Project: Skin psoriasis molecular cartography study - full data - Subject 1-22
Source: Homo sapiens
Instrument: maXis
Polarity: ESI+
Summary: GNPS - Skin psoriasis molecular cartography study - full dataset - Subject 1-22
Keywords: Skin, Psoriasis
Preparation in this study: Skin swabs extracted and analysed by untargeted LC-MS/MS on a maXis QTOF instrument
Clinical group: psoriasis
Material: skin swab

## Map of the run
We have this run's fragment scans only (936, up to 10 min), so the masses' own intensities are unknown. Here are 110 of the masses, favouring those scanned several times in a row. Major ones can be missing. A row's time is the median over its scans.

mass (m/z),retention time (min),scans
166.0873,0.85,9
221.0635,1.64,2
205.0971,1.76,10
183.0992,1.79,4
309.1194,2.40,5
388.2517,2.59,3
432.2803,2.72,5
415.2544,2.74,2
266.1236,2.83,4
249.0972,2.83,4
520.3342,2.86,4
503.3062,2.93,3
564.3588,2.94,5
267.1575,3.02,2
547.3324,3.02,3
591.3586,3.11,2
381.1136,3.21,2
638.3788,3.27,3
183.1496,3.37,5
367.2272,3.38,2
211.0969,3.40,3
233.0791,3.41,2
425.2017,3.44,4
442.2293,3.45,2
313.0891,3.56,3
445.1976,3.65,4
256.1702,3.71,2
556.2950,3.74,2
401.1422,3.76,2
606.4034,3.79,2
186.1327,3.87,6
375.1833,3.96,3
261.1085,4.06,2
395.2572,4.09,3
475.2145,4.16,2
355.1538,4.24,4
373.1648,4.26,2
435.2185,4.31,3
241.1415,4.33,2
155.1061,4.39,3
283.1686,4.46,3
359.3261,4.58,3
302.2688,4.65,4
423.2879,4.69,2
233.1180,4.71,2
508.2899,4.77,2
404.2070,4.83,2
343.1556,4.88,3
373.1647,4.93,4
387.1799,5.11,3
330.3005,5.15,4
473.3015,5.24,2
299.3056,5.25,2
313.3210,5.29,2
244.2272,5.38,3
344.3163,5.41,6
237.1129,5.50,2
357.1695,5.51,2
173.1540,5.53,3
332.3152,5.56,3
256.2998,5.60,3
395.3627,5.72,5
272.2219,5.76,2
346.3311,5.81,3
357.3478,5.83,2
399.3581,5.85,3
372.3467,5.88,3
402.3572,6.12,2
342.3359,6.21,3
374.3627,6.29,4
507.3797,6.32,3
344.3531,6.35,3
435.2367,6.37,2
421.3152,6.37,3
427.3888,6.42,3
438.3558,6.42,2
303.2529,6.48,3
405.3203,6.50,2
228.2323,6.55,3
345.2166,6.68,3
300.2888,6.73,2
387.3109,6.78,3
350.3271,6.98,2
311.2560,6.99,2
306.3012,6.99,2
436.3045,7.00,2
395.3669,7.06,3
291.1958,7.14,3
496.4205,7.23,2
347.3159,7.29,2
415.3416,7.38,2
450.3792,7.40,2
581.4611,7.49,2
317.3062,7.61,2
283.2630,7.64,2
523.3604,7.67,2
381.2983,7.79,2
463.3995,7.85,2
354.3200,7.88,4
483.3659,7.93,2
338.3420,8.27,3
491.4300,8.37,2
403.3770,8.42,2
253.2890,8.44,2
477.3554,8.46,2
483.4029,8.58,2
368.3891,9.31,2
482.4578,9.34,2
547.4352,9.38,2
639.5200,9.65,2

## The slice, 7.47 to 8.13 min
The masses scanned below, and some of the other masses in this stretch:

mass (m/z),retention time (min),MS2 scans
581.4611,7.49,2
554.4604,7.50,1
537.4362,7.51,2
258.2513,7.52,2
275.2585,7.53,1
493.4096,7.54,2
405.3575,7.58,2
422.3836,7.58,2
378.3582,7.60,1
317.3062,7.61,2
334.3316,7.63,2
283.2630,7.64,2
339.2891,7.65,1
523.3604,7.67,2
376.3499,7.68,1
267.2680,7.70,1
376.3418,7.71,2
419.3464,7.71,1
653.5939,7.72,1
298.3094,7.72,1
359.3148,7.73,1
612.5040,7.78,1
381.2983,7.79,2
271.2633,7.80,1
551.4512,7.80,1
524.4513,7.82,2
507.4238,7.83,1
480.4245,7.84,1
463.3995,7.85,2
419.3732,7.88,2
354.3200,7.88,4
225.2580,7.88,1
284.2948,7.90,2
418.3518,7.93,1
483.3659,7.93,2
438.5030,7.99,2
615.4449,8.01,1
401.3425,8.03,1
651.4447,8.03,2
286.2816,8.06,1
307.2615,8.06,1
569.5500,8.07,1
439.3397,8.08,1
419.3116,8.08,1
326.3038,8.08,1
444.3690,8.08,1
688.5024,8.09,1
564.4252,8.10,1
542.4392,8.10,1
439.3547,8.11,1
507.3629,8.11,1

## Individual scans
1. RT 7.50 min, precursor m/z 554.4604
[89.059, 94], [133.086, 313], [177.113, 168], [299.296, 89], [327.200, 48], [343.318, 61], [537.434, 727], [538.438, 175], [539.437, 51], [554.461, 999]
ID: Losses from the precursor: NH3 to 537.434. [M+NH4]+ of C29H60O8; a weak lead is CCCCCCCCCCCCCCCOCCOCCOCCOCCOCCOCCOCCO or something close to it. Likely class: Organooxygen compounds.

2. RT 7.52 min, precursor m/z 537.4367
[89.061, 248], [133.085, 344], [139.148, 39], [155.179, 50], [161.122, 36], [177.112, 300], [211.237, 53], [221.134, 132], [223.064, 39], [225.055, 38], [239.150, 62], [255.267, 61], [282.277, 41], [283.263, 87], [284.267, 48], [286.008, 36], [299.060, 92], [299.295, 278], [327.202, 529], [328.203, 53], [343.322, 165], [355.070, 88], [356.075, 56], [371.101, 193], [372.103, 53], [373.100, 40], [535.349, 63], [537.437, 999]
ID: Elutes with scan 1, and the two masses fit one molecule, C29H60O8, as [M+NH4]+ there and [M+H]+ here. So this ion is probably C29H61O8+.
Structure candidates for C29H60O8 [M+H]+, most likely first:
  CCCCCCCCCCCCCCCOCCOCCOCCOCCOCCOCCOCCO, p=0.29
  none of these, p=0.71

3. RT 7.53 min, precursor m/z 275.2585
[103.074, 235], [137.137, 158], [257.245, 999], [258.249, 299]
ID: Ion formula probably C16H35O3+. This scan alone may not settle the call.

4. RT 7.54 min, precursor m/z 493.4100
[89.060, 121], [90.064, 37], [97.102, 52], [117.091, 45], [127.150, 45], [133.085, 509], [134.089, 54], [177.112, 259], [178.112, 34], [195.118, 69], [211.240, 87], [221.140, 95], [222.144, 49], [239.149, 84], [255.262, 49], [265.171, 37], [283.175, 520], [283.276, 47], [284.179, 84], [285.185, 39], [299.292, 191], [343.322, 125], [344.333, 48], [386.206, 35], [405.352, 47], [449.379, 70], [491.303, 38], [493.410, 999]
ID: Assigned product ions: 343.322 C21H43O3+, 283.175 C12H27O7+, 239.149 C10H23O6+, 117.091 C6H13O2+, 97.102 C7H13+. Likely formula C27H56O7 ([M+H]+, ion C27H57O7+). Likely class: Organooxygen compounds.
Structure candidates for C27H56O7 [M+H]+, most likely first:
  CCCCCCCCCCCCCCCOCCOCCOCCOCCOCCOCCO, p=0.45
  CC(C)CCCC(C)CCCC(C)CCOCCOCCOCCOCCOCCOCCO, p=0.04
  none of these, p=0.51

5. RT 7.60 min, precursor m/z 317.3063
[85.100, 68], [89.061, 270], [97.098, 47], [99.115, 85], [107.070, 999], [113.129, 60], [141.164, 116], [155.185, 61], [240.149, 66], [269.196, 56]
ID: Assigned ions: 141.164 C10H21+, 107.070 C4H11O3+. Likely formula C19H40O3 ([M+H]+, ion C19H41O3+).
Structure candidates for C19H40O3 [M+H]+, most likely first:
  2-(2-pentadecoxyethoxy)ethanol, CCCCCCCCCCCCCCCOCCOCCO, p=0.50
  2-[2-(3,7,11-trimethyldodecoxy)ethoxy]ethanol, CC(C)CCCC(C)CCCC(C)CCOCCOCCO, p=0.04
  none of these, p=0.46

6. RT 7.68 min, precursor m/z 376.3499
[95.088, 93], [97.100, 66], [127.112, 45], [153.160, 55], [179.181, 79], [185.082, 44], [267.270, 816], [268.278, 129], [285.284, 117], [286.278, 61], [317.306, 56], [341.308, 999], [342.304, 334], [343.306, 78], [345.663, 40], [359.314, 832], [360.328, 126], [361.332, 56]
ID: Likely formula C22H46O4 ([M+H]+, ion C22H47O4+). What was isolated is the M+1 isotope of that ion.

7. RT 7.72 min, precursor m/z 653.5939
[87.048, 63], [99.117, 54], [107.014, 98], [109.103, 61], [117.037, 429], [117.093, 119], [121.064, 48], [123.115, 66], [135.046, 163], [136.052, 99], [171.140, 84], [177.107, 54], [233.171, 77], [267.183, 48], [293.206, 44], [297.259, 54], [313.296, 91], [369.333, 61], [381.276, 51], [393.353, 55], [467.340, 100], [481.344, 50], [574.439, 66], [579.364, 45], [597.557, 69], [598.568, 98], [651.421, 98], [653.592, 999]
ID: Fragments with one fitting formula: 99.117 C7H15+. No confident formula. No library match.

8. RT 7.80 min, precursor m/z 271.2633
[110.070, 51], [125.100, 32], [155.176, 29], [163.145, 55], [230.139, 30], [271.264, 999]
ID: Ion formula probably C17H35O2+.

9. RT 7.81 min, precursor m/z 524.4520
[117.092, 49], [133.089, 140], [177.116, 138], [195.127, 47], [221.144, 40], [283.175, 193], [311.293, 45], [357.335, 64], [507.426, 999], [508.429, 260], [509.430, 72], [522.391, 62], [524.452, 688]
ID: Likely formula C28H58O7 ([M+NH4]+, ion C28H62NO7+). Likely class: Organooxygen compounds.
Structure candidates for C28H58O7 [M+NH4]+, most likely first:
  CCCCCCCCCCCCCCCCOCCOCCOCCOCCOCCOCCO, p=0.52
  none of these, p=0.48

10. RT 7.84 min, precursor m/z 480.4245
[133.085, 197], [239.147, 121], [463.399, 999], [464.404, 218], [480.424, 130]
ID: Likely formula C26H54O6 ([M+NH4]+, ion C26H58NO6+). Likely class: Organooxygen compounds.
Structure candidates for C26H54O6 [M+NH4]+, most likely first:
  2-[2-[2-[2-(2-hexadecoxyethoxy)ethoxy]ethoxy]ethoxy]ethanol, CCCCCCCCCCCCCCCCOCCOCCOCCOCCOCCO, p=0.46
  none of these, p=0.54

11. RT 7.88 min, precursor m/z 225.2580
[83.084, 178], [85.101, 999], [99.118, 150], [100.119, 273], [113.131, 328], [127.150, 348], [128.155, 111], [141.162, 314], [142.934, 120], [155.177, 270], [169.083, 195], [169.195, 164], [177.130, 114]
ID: Losses from the precursor: C4H8 to 169.195. Composition C16H33+; not identified further. This scan alone may not settle the call. Some main peaks are unassigned, so the spectrum may be mixed.

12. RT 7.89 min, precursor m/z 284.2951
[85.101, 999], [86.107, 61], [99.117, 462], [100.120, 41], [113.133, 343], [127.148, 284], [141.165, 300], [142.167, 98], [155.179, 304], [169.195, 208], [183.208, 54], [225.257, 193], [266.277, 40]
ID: Peaks explained: 155.179 C11H23+, 113.133 C8H17+, 99.117 C7H15+, 85.101 C6H13+. Composition C18H38NO+; not identified further.

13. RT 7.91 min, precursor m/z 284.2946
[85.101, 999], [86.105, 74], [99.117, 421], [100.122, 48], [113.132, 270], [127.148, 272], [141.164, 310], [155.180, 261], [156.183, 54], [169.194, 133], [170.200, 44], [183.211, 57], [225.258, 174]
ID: Composition C18H38NO+; not identified further.

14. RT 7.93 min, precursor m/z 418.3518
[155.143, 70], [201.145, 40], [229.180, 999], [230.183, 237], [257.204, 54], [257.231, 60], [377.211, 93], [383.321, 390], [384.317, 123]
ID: Ion formula probably C23H48NO5+.

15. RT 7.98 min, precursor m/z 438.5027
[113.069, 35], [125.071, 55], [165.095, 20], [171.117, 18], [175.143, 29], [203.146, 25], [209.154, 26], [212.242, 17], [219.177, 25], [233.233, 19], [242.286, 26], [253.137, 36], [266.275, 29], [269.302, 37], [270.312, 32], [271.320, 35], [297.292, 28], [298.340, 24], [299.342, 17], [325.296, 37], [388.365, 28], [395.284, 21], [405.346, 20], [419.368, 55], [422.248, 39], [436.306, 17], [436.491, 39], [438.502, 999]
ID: Ion formula probably C30H64N+.

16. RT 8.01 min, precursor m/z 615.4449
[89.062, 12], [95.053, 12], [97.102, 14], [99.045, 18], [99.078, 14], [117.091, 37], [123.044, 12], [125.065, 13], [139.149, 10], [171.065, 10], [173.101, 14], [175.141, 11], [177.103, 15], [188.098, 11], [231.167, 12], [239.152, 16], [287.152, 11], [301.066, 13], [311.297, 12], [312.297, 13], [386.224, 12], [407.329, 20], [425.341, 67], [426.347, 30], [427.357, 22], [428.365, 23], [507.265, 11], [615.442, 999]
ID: Composition C32H64NaO9+; not identified further. This ion alone may not settle the call.

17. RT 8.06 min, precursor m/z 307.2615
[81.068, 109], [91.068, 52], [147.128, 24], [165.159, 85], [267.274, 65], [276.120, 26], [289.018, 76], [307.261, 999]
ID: Ion formula probably C20H35O2+. May be an in-source fragment.

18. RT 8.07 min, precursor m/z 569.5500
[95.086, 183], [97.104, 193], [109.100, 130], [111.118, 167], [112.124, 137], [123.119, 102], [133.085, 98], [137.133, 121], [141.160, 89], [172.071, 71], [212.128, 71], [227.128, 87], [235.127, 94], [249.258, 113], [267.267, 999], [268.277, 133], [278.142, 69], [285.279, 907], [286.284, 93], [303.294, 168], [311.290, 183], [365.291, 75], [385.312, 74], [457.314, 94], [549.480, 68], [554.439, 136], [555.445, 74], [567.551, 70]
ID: Composition C36H73O4+; not identified further.

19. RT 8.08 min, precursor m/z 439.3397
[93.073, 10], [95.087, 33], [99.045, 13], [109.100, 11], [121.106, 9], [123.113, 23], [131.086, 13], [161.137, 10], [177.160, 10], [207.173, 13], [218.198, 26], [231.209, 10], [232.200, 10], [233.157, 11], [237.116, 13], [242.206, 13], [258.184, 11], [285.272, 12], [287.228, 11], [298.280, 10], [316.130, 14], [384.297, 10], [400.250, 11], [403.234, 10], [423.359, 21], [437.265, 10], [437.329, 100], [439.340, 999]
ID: Fragments with one fitting formula: 131.086 C10H11+, 99.045 C5H7O2+, 95.087 C7H11+. No confident formula. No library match.

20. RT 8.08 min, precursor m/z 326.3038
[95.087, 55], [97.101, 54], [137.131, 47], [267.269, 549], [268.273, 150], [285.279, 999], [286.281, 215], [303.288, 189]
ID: Peaks explained: 285.279 C18H37O2+, 267.269 C18H35O+, 97.101 C7H13+. Composition C20H40NO2+; not identified further.

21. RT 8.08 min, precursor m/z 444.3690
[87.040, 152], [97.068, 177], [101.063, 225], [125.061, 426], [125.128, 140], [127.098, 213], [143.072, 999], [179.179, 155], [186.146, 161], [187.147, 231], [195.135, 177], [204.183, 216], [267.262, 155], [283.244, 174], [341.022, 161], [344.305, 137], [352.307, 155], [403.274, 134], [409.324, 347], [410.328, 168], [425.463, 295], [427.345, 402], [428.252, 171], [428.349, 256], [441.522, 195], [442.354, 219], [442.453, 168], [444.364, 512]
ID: Losses from the precursor: NH3 to 427.345. Fragments with one fitting formula: 125.061 C7H9O2+. Candidate ion formulas, none certain: C25H50NO5+, score 0.53. If right, neutral C25H46O5, [M+NH4]+. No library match.

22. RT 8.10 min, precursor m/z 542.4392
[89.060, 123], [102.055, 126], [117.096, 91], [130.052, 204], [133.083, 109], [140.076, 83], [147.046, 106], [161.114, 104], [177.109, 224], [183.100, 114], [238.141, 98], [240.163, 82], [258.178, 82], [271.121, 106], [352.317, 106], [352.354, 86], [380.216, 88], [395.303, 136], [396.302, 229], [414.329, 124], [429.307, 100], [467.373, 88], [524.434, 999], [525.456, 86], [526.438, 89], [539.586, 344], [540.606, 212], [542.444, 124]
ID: Fragments with one fitting formula: 102.055 C4H8NO2+, 89.060 C4H9O2+. No confident formula. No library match.

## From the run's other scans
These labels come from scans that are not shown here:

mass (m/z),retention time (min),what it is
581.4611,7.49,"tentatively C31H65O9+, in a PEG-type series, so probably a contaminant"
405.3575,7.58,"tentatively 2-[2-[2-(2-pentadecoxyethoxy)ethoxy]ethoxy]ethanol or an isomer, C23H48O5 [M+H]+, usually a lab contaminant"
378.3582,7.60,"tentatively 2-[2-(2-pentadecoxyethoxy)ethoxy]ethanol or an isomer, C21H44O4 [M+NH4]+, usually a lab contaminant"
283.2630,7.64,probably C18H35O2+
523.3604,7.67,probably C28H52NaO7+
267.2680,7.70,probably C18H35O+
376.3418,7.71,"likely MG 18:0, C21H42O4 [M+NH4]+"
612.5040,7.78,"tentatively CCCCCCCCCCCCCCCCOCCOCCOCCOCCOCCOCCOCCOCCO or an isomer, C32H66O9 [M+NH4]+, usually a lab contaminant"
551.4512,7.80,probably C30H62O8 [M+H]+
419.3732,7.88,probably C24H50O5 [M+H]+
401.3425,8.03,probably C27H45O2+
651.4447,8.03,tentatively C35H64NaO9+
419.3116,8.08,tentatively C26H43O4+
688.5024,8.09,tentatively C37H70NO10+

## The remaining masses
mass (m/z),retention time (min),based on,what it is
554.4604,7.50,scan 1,"tentatively CCCCCCCCCCCCCCCOCCOCCOCCOCCOCCOCCOCCO or an isomer, C29H60O8 [M+NH4]+, usually a lab contaminant"
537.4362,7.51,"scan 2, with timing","probably [M+H]+ of the molecule that gives 554.4604 (tentatively CCCCCCCCCCCCCCCOCCOCCOCCOCCOCCOCCOCCO or an isomer), usually a lab contaminant"
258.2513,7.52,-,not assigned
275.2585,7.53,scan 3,tentatively C16H35O3+
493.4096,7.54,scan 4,"probably C27H56O7 [M+H]+, in a PEG-type series, so probably a contaminant"
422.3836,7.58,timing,"probably [M+NH4]+ of the molecule that gives 405.3575 (C23H48O5), usually a lab contaminant"
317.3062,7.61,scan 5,"probably C19H40O3 [M+H]+, in a PEG-type series, so probably a contaminant"
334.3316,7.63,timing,"probably [M+NH4]+ of the molecule that gives 317.3062 (C19H40O3), in a PEG-type series, so probably a contaminant"
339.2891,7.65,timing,"probably [M+Na]+ of the molecule that gives 317.3062 (C19H40O3), in a PEG-type series, so probably a contaminant"
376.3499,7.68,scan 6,perhaps an isotope peak of C22H47O4+
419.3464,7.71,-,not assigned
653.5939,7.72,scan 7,not assigned
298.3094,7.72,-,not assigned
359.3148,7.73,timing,probably [M+H]+ of the molecule that gives 376.3418 (likely MG 18:0)
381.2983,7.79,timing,probably [M+Na]+ of the molecule that gives 376.3418 (likely MG 18:0)
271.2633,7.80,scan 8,tentatively C17H35O2+
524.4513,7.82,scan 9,probably C28H58O7 [M+NH4]+
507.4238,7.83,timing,probably [M+H]+ of the molecule that gives 524.4513 (C28H58O7)
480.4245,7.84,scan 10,probably C26H54O6 [M+NH4]+
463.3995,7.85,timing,probably [M+H]+ of the molecule that gives 480.4245 (C26H54O6)
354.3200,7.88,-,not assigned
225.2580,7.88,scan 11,probably C16H33+ (the spectrum may be mixed)
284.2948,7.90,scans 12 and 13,C18H38NO+
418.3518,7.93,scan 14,tentatively C23H48NO5+
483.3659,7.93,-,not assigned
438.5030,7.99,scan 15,tentatively C30H64N+
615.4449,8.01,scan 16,probably C32H64NaO9+
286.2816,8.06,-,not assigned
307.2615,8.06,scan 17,tentatively C20H35O2+
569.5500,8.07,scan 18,C36H73O4+
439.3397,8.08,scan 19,not assigned
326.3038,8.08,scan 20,C20H40NO2+
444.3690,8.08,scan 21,not assigned
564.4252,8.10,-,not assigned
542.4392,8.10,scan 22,not assigned
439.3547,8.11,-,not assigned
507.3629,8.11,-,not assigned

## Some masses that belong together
- At 7.50 min, 2 masses probably come from one molecule, tentatively CCCCCCCCCCCCCCCOCCOCCOCCOCCOCCOCCOCCO or an isomer (C29H60O8), usually a lab contaminant: 554.4604 [M+NH4]+ and 537.4362 [M+H]+.
- At 7.58 min, 2 masses probably come from one molecule, tentatively 2-[2-[2-(2-pentadecoxyethoxy)ethoxy]ethoxy]ethanol or an isomer (C23H48O5), usually a lab contaminant: 405.3575 [M+H]+ and 422.3836 [M+NH4]+.
- At 7.61 min, 3 masses probably come from one molecule, C19H40O3, in a PEG-type series, so probably a contaminant: 317.3062 [M+H]+, 339.2891 [M+Na]+ and 334.3316 [M+NH4]+.
- At 7.71 min, 3 masses probably come from one molecule, likely MG 18:0 (C21H42O4): 376.3418 [M+NH4]+, 359.3148 [M+H]+ and 381.2983 [M+Na]+.
- At 7.82 min, 2 masses probably come from one molecule, C28H58O7: 524.4513 [M+NH4]+ and 507.4238 [M+H]+.
- At 7.84 min, 2 masses probably come from one molecule, C26H54O6: 480.4245 [M+NH4]+ and 463.3995 [M+H]+.